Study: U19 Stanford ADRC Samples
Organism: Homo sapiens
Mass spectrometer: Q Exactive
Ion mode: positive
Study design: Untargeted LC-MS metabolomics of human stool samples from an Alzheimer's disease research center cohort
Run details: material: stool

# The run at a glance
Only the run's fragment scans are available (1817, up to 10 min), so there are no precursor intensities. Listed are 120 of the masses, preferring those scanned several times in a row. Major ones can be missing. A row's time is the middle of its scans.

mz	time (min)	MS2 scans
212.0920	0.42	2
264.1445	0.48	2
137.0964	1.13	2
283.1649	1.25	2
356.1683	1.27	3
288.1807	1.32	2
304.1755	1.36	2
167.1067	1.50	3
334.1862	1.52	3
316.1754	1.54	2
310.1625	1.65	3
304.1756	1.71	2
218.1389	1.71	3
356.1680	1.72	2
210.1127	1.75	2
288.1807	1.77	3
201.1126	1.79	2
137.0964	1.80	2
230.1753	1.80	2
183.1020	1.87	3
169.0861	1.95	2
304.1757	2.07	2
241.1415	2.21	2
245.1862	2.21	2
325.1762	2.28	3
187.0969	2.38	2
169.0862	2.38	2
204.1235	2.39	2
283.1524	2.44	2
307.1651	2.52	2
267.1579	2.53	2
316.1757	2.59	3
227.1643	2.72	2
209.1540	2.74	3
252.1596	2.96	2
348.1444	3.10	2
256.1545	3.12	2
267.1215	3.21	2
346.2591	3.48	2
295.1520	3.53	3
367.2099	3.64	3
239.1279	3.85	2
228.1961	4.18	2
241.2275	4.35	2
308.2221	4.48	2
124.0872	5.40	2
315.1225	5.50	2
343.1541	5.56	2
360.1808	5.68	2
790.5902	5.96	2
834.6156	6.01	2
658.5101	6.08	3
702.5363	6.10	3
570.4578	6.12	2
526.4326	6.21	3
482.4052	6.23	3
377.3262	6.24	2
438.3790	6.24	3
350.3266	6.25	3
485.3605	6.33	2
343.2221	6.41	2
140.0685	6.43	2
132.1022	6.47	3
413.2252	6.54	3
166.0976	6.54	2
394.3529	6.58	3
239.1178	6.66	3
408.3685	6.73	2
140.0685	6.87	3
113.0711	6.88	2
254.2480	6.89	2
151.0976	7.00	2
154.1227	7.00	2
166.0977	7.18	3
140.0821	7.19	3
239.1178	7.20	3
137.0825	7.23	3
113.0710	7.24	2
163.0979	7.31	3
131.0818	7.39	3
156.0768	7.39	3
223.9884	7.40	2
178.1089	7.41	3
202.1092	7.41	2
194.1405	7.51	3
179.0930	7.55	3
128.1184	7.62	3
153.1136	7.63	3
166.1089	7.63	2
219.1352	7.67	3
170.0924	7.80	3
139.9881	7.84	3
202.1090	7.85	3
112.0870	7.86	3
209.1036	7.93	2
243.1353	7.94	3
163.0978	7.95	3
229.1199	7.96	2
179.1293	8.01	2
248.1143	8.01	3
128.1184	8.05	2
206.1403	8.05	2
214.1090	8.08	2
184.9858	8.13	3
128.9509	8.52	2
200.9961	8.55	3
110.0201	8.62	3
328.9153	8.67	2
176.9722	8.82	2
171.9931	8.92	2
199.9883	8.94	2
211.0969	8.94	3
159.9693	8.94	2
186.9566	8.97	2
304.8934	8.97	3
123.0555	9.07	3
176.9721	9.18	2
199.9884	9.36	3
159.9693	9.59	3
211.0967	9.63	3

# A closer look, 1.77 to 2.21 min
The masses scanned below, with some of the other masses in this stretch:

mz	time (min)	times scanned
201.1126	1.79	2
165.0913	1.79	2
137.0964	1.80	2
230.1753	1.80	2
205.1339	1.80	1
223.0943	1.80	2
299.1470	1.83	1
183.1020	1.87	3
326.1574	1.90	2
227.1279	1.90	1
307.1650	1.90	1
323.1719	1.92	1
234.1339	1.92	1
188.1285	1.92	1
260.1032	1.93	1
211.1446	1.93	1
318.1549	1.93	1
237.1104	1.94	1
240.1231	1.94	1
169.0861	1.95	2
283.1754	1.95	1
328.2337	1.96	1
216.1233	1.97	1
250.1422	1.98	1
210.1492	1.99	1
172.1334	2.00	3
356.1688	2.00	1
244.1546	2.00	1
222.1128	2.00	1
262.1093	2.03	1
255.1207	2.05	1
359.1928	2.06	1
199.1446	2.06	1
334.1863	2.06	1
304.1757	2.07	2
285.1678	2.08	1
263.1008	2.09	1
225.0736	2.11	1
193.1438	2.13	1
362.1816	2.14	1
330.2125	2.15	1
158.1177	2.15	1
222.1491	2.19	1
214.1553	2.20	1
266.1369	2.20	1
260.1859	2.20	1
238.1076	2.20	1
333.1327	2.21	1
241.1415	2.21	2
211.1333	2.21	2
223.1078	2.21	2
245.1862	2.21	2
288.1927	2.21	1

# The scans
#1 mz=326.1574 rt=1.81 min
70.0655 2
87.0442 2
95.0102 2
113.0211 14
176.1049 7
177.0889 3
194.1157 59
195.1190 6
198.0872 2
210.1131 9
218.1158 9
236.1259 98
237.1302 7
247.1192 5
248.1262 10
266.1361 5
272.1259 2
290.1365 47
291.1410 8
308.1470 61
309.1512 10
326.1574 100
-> Likely formula C14H25NO6 ([M+Na]+, ion C14H25NNaO6+). (p = 0.97).
Structure candidates for C14H25NO6 [M+Na]+, most likely first:
  CC(C)CC1CC(=O)N(CC2(O)OCC(O)C(O)C2O)C1: 0.29
  other: 0.71
Annotated peaks:
  326.1574 = C14H25NNaO6+ precursor
  308.1470 = C14H23NNaO5+
  266.1361 = C12H21NNaO4+
  248.1262 = C12H19NNaO3+
  236.1259 = C11H19NNaO3+
  218.1158 = C11H17NNaO2+
  210.1131 = C11H16NO3+
  194.1157 = C9H17NNaO2+
  176.1049 = C9H15NNaO+
  113.0211 = C3H6NaO3+

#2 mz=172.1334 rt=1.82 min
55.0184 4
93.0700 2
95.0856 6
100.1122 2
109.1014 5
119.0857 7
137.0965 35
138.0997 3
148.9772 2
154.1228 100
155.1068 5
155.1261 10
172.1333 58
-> Putatively gabapentin (C9H17NO2, [M+H]+): NCC1(CC(=O)O)CCCCC1. Class: Organic acids and derivatives / Carboxylic acids and derivatives.
Annotated peaks:
  172.1333 = C9H18NO2+ precursor
  155.1068 = C9H15O2+
  154.1228 = C9H16NO+
  137.0965 = C9H13O+
  119.0857 = C9H11+
  109.1014 = C8H13+
  95.0856 = C7H11+
  93.0700 = C7H9+
  55.0184 = C3H3O+

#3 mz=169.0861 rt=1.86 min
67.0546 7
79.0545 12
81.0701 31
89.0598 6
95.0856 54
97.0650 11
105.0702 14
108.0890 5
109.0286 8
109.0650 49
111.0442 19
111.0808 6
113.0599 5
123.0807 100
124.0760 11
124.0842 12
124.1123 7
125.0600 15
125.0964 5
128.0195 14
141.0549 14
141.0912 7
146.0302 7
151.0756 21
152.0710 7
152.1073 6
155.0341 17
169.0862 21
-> The ion is C9H13O3+. (p = 1.00).
Annotated peaks:
  169.0862 = C9H13O3+ precursor
  151.0756 = C9H11O2+
  141.0912 = C8H13O2+
  141.0549 = C7H9O3+
  125.0964 = C8H13O+
  125.0600 = C7H9O2+
  123.0807 = C8H11O+
  113.0599 = C6H9O2+
  111.0808 = C7H11O+
  111.0442 = C6H7O2+
  109.0650 = C7H9O+
  109.0286 = C6H5O2+
  105.0702 = C8H9+
  97.0650 = C6H9O+
  95.0856 = C7H11+
  89.0598 = C4H9O2+
  81.0701 = C6H9+
  79.0545 = C6H7+
  67.0546 = C5H7+

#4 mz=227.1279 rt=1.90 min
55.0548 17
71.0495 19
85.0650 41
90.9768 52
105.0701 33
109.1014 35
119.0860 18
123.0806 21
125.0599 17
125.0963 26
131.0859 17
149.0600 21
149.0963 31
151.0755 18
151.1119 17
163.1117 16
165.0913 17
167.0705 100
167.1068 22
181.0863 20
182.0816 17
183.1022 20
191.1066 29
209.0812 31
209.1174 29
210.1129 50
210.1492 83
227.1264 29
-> Likely formula C12H18O4 ([M+H]+, ion C12H19O4+). (p = 0.92).
Annotated peaks:
  227.1264 = C12H19O4+ precursor
  209.1174 = C12H17O3+
  191.1066 = C12H15O2+
  183.1022 = C10H15O3+
  181.0863 = C10H13O3+
  167.1068 = C10H15O2+
  167.0705 = C9H11O3+
  165.0913 = C10H13O2+
  163.1117 = C11H15O+
  151.1119 = C10H15O+
  151.0755 = C9H11O2+
  149.0963 = C10H13O+
  149.0600 = C9H9O2+
  131.0859 = C10H11+
  125.0963 = C8H13O+
  125.0599 = C7H9O2+
  123.0806 = C8H11O+
  119.0860 = C9H11+
  109.1014 = C8H13+
  105.0701 = C8H9+
  85.0650 = C5H9O+
  71.0495 = C4H7O+
  55.0548 = C4H7+

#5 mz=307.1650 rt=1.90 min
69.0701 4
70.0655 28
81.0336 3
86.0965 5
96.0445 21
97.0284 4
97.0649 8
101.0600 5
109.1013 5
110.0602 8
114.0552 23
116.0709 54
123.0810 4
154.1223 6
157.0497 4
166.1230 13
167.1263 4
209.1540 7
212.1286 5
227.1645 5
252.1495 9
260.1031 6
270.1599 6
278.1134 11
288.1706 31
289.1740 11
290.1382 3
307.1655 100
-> Tentative composition C16H23N2O4+. (p = 0.59).
Annotated peaks:
  307.1655 = C16H23N2O4+ precursor
  290.1382 = C16H20NO4+
  212.1286 = C11H18NO3+
  209.1540 = C13H21O2+
  166.1230 = C10H16NO+
  157.0497 = C7H9O4+
  154.1223 = C9H16NO+
  123.0810 = C8H11O+
  116.0709 = C5H10NO2+
  114.0552 = C5H8NO2+
  110.0602 = C6H8NO+
  109.1013 = C8H13+
  101.0600 = C5H9O2+
  97.0649 = C6H9O+
  97.0284 = C5H5O2+
  96.0445 = C5H6NO+
  86.0965 = C5H12N+
  81.0336 = C5H5O+
  70.0655 = C4H8N+
  69.0701 = C5H9+

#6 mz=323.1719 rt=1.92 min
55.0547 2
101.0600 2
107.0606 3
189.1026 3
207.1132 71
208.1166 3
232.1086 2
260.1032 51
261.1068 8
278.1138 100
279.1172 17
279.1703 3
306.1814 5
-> Losses from the precursor: C2H7N to 278.1138. Candidate ion formulas, none certain: C15H23N4O4+ 0.23. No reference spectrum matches.

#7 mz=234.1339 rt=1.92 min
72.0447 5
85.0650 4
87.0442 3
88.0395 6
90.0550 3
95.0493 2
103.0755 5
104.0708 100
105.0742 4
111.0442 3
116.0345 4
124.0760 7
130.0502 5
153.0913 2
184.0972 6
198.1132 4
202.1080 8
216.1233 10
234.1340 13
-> Tentatively Methyl pantothenate, COC(=O)CCNC(=O)C(O)C(C)(C)CO (C10H19NO5, [M+H]+). (p = 0.65). Class: Carboxylic acids and derivatives.
Structure candidates for C10H19NO5 [M+H]+, most likely first:
  Methyl pantothenate, COC(=O)CCNC(=O)C(O)C(C)(C)CO: 0.65
  other: 0.35
Annotated peaks:
  234.1340 = C10H20NO5+ precursor
  216.1233 = C10H18NO4+
  202.1080 = C9H16NO4+
  198.1132 = C10H16NO3+
  184.0972 = C9H14NO3+
  130.0502 = C5H8NO3+
  124.0760 = C7H10NO+
  104.0708 = C4H10NO2+
  103.0755 = C5H11O2+
  88.0395 = C3H6NO2+
  72.0447 = C3H6NO+

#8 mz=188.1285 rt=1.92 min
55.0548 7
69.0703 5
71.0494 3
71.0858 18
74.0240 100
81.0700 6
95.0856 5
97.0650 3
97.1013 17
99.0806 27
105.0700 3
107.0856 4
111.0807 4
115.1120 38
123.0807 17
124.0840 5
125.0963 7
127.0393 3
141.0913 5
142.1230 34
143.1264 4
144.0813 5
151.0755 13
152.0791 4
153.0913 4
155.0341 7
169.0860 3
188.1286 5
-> Tentatively 2-amino-4-oxononanoic acid, CCCCCC(=O)CC(N)C(=O)O (C9H17NO3, [M+H]+). (p = 0.70). Class: Carboxylic acids and derivatives.
Structure candidates for C9H17NO3 [M+H]+, most likely first:
  2-amino-4-oxononanoic acid, CCCCCC(=O)CC(N)C(=O)O: 0.70
  other: 0.30
Annotated peaks:
  188.1286 = C9H18NO3+ precursor
  142.1230 = C8H16NO+
  141.0913 = C8H13O2+
  125.0963 = C8H13O+
  123.0807 = C8H11O+
  115.1120 = C7H15O+
  111.0807 = C7H11O+
  107.0856 = C8H11+
  99.0806 = C6H11O+
  97.1013 = C7H13+
  95.0856 = C7H11+
  81.0700 = C6H9+
  74.0240 = C2H4NO2+
  71.0858 = C5H11+
  69.0703 = C5H9+
  55.0548 = C4H7+

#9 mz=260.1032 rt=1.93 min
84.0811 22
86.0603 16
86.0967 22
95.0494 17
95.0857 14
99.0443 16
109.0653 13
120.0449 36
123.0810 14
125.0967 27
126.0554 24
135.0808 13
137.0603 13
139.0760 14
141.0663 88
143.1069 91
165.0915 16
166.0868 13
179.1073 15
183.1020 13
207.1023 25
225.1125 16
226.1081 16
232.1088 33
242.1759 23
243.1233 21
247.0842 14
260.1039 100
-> Likely formula C13H13N3O3 ([M+H]+, ion C13H14N3O3+). This scan alone may not settle the call. (p = 0.76).
Annotated peaks:
  260.1039 = C13H14N3O3+ precursor
  232.1088 = C12H14N3O2+
  166.0868 = C9H12NO2+
  165.0915 = C10H13O2+
  141.0663 = C6H9N2O2+
  139.0760 = C8H11O2+
  137.0603 = C8H9O2+
  135.0808 = C9H11O+
  126.0554 = C6H8NO2+
  123.0810 = C8H11O+
  120.0449 = C7H6NO+
  109.0653 = C7H9O+
  99.0443 = C5H7O2+
  95.0857 = C7H11+
  95.0494 = C6H7O+
  86.0603 = C4H8NO+
  84.0811 = C5H10N+

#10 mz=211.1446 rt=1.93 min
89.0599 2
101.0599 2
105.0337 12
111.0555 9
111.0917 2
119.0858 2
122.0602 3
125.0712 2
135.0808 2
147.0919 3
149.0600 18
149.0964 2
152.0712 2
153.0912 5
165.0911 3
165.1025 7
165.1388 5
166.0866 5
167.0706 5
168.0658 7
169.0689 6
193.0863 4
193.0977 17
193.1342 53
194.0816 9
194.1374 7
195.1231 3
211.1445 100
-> The ion is C11H19N2O2+. (p = 1.00).
Annotated peaks:
  211.1445 = C11H19N2O2+ precursor
  193.1342 = C11H17N2O+
  166.0866 = C9H12NO2+
  165.1388 = C10H17N2+
  165.1025 = C9H13N2O+
  165.0911 = C10H13O2+
  153.0912 = C9H13O2+
  147.0919 = C9H11N2+
  135.0808 = C9H11O+
  125.0712 = C6H9N2O+
  122.0602 = C7H8NO+
  111.0555 = C5H7N2O+
  105.0337 = C7H5O+

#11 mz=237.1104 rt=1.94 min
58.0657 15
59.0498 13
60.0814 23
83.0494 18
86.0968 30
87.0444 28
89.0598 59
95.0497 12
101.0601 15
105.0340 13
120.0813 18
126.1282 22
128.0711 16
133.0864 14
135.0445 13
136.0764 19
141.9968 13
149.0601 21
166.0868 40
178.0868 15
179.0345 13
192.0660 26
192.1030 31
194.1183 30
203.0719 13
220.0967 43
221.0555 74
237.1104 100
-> By mass alone: 166.0868 C9H12NO2+, 133.0864 C6H13O3+, 128.0711 C6H10NO2+, 120.0813 C8H10N+, 101.0601 C5H9O2+, 95.0497 C6H7O+, 89.0598 C4H9O2+, 87.0444 C4H7O2+, 86.0968 C5H12N+, 83.0494 C5H7O+, 60.0814 C3H10N+, 59.0498 C3H7O+, 58.0657 C3H8N+. Commonly read as 133.0864 (polyethylene glycol unit), 120.0813 (phenylalanine immonium), 89.0598 (polyethylene glycol unit), though other structures fit. No formula scored well. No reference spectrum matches.

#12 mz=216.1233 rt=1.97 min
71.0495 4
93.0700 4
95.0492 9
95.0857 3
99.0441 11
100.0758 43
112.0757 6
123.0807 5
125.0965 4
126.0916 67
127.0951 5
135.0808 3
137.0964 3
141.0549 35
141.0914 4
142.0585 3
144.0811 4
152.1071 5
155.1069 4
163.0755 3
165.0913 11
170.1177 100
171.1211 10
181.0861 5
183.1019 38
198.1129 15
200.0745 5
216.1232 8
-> The ion is C10H18NO4+. (p = 1.00).
Annotated peaks:
  216.1232 = C10H18NO4+ precursor
  198.1129 = C10H16NO3+
  181.0861 = C10H13O3+
  170.1177 = C9H16NO2+
  155.1069 = C9H15O2+
  152.1071 = C9H14NO+
  144.0811 = C10H10N+
  141.0549 = C7H9O3+
  126.0916 = C7H12NO+
  125.0965 = C8H13O+
  123.0807 = C8H11O+
  112.0757 = C6H10NO+
  100.0758 = C5H10NO+
  99.0441 = C5H7O2+
  95.0492 = C6H7O+

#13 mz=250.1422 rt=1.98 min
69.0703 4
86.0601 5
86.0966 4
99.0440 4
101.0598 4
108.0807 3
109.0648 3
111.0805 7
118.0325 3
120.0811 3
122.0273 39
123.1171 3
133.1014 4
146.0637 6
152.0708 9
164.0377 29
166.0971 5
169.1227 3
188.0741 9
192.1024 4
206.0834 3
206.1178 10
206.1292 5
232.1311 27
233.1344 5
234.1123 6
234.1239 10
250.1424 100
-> The ion is C12H21NNaO3+. This ion alone may not settle the call.

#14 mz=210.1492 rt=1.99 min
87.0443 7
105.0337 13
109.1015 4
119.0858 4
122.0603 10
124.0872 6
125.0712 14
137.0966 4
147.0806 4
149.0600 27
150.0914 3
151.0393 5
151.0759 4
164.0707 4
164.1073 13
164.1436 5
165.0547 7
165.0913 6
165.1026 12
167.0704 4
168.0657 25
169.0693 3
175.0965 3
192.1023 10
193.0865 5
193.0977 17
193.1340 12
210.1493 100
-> Tentative composition C12H20NO2+.

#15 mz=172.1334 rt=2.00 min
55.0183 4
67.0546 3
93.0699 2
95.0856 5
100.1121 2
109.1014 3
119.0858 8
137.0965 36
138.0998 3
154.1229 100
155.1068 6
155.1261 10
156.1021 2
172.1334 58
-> [M+H]+, C9H17NO2, NCC1(CC(=O)O)CCCCC1, gabapentin [level 2]. Belongs to Carboxylic acids and derivatives.
Annotated peaks:
  172.1334 = C9H18NO2+ precursor
  155.1068 = C9H15O2+
  154.1229 = C9H16NO+
  137.0965 = C9H13O+
  119.0858 = C9H11+
  109.1014 = C8H13+
  95.0856 = C7H11+
  93.0699 = C7H9+
  67.0546 = C5H7+
  55.0183 = C3H3O+

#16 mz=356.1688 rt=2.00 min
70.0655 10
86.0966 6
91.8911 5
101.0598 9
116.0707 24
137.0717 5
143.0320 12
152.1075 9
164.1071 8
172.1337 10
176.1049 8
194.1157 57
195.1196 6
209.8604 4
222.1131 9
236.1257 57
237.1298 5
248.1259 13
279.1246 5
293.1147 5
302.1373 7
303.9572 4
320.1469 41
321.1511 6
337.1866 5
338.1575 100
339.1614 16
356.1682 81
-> Likely formula C15H27NO7 ([M+Na]+, ion C15H27NNaO7+). (p = 0.93).
Annotated peaks:
  356.1682 = C15H27NNaO7+ precursor
  338.1575 = C15H25NNaO6+
  248.1259 = C12H19NNaO3+
  236.1257 = C11H19NNaO3+
  222.1131 = C12H16NO3+
  194.1157 = C9H17NNaO2+
  176.1049 = C9H15NNaO+
  172.1337 = C9H18NO2+
  164.1071 = C10H14NO+
  152.1075 = C9H14NO+
  143.0320 = C4H8NaO4+
  116.0707 = C5H10NO2+
  101.0598 = C5H9O2+
  86.0966 = C5H12N+
  70.0655 = C4H8N+

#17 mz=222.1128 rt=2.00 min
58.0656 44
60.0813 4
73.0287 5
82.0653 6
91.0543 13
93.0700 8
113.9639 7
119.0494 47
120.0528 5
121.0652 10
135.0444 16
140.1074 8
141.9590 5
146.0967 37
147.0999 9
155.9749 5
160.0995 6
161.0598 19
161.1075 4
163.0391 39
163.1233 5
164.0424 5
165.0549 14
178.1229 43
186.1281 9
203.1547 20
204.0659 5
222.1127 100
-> The ion is C12H16NO3+. (p = 0.99).
Annotated peaks:
  222.1127 = C12H16NO3+ precursor
  178.1229 = C11H16NO+
  165.0549 = C9H9O3+
  163.0391 = C9H7O3+
  161.0598 = C10H9O2+
  146.0967 = C10H12N+
  140.1074 = C8H14NO+
  135.0444 = C8H7O2+
  121.0652 = C8H9O+
  119.0494 = C8H7O+
  93.0700 = C7H9+
  91.0543 = C7H7+
  82.0653 = C5H8N+
  73.0287 = C3H5O2+
  60.0813 = C3H10N+
  58.0656 = C3H8N+

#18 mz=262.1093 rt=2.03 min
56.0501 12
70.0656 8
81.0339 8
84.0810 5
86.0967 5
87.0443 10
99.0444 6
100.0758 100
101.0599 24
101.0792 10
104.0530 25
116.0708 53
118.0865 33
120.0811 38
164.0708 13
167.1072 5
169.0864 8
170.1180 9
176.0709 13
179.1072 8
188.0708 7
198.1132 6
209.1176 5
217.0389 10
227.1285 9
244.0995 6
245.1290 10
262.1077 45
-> By mass alone: 170.1180 C9H16NO2+, 120.0811 C8H10N+, 118.0865 C5H12NO2+, 116.0708 C5H10NO2+, 101.0599 C5H9O2+, 100.0758 C5H10NO+, 99.0444 C5H7O2+, 87.0443 C4H7O2+, 84.0810 C5H10N+, 81.0339 C5H5O+, 70.0656 C4H8N+, 56.0501 C3H6N+. Commonly read as 120.0811 (phenylalanine immonium), though other structures fit. No formula scored well. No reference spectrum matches.

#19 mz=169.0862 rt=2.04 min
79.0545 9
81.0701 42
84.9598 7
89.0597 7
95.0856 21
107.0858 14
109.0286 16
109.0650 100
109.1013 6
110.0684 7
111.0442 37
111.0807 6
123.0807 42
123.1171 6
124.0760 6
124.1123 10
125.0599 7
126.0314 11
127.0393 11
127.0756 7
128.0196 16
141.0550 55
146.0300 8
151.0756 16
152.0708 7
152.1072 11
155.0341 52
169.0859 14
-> Likely formula C9H12O3 ([M+H]+, ion C9H13O3+). (p = 0.91).
Annotated peaks:
  169.0859 = C9H13O3+ precursor
  151.0756 = C9H11O2+
  141.0550 = C7H9O3+
  127.0756 = C7H11O2+
  127.0393 = C6H7O3+
  126.0314 = C6H6O3+•
  125.0599 = C7H9O2+
  123.0807 = C8H11O+
  111.0807 = C7H11O+
  111.0442 = C6H7O2+
  109.0650 = C7H9O+
  109.0286 = C6H5O2+
  107.0858 = C8H11+
  95.0856 = C7H11+
  89.0597 = C4H9O2+
  81.0701 = C6H9+
  79.0545 = C6H7+

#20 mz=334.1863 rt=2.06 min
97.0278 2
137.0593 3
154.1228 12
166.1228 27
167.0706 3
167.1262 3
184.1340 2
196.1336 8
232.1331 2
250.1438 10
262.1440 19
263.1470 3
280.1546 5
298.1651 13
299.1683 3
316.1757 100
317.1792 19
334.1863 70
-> Appears at about the same time as scan 16, and together they fit one molecule, C15H27NO7, as [M+Na]+ there and [M+H]+ here. That would make the ion C15H28NO7+.
Annotated peaks:
  334.1863 = C15H28NO7+ precursor
  316.1757 = C15H26NO6+
  298.1651 = C15H24NO5+
  280.1546 = C15H22NO4+
  262.1440 = C15H20NO3+
  250.1438 = C14H20NO3+
  196.1336 = C11H18NO2+
  166.1228 = C10H16NO+
  154.1228 = C9H16NO+

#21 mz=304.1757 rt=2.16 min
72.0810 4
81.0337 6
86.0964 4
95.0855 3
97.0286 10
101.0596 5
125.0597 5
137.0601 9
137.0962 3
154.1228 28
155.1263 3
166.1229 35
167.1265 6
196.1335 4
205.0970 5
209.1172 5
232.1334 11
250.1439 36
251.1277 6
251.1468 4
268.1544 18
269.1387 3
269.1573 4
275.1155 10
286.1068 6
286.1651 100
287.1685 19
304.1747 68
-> Likely formula C14H25NO6 ([M+H]+, ion C14H26NO6+). (p = 0.97).
Structure candidates for C14H25NO6 [M+H]+, most likely first:
  O=C(O)CC1(CNCC2(O)OCC(O)C2O)CCCCC1 (in silico): 0.14
  CC(C)CC1CC(=O)N(CC2(O)OCC(O)C(O)C2O)C1: 0.03
  other: 0.83
Annotated peaks:
  304.1747 = C14H26NO6+ precursor
  286.1651 = C14H24NO5+
  268.1544 = C14H22NO4+
  251.1277 = C14H19O4+
  250.1439 = C14H20NO3+
  232.1334 = C14H18NO2+
  209.1172 = C12H17O3+
  166.1229 = C10H16NO+
  154.1228 = C9H16NO+
  137.0601 = C8H9O2+
  125.0597 = C7H9O2+
  101.0596 = C5H9O2+
  97.0286 = C5H5O2+
  81.0337 = C5H5O+

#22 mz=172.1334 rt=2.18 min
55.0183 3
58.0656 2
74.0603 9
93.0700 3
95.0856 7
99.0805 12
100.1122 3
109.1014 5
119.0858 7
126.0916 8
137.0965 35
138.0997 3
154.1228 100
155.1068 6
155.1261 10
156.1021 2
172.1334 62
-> Level 3: C9H17NO2 | [M+H]+ | gabapentin or isomer | NCC1(CC(=O)O)CCCCC1.
Annotated peaks:
  172.1334 = C9H18NO2+ precursor
  155.1068 = C9H15O2+
  154.1228 = C9H16NO+
  137.0965 = C9H13O+
  119.0858 = C9H11+
  109.1014 = C8H13+
  95.0856 = C7H11+
  93.0700 = C7H9+
  55.0183 = C3H3O+

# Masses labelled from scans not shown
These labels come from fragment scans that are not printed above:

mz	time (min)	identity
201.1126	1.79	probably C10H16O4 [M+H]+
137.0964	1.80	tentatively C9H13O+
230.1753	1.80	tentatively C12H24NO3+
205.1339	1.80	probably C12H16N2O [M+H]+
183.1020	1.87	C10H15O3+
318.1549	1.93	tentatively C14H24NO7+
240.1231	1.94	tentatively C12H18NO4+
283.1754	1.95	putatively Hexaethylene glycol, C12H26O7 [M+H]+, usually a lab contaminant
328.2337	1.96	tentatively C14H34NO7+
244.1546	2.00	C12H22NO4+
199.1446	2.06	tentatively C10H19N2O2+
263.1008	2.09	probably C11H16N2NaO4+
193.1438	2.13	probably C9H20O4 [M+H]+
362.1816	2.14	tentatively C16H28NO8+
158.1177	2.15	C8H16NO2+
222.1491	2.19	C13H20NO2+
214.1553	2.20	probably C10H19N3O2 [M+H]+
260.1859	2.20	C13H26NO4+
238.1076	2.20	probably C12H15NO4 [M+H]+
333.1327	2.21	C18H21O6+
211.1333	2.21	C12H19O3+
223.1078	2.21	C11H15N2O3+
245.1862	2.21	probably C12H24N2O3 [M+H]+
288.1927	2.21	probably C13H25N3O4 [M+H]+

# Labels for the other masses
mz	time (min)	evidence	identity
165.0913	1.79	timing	probably [M+H-2H2O]+ of the molecule that gives 201.1126 (C10H16O4)
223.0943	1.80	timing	probably [M+Na]+ of the molecule that gives 201.1126 (C10H16O4)
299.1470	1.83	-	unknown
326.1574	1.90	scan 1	probably C14H25NO6 [M+Na]+
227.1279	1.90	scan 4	probably C12H18O4 [M+H]+
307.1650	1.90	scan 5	tentatively C16H23N2O4+
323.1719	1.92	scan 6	unknown
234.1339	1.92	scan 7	tentatively Methyl pantothenate, C10H19NO5 [M+H]+
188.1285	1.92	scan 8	tentatively 2-amino-4-oxononanoic acid, C9H17NO3 [M+H]+
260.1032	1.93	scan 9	probably C13H13N3O3 [M+H]+
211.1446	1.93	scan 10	C11H19N2O2+
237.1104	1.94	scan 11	unknown
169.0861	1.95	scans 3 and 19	probably C9H12O3 [M+H]+
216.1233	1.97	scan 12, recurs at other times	C10H18NO4+ (perhaps background, or a peak's tail)
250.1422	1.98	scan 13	probably C12H21NNaO3+
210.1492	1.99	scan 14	tentatively C12H20NO2+
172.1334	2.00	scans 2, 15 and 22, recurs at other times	putatively gabapentin, C9H17NO2 [M+H]+ (perhaps background, or a peak's tail)
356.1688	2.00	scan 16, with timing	probably [M+Na]+ of the molecule that gives 334.1863 (C15H27NO7)
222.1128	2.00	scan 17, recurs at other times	C12H16NO3+ (perhaps background, or a peak's tail)
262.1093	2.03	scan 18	unknown
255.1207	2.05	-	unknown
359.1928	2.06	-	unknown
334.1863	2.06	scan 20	probably C15H27NO7 [M+H]+
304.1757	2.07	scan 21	probably C14H25NO6 [M+H]+
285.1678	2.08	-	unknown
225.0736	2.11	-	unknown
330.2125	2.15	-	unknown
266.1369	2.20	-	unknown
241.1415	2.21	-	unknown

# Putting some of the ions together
- At 1.79 min, 3 masses probably come from one molecule, C10H16O4: 201.1126 [M+H]+, 223.0943 [M+Na]+ and 165.0913 [M+H-2H2O]+.
- At 2.06 min, 2 masses probably come from one molecule, C15H27NO7: 334.1863 [M+H]+ and 356.1688 [M+Na]+.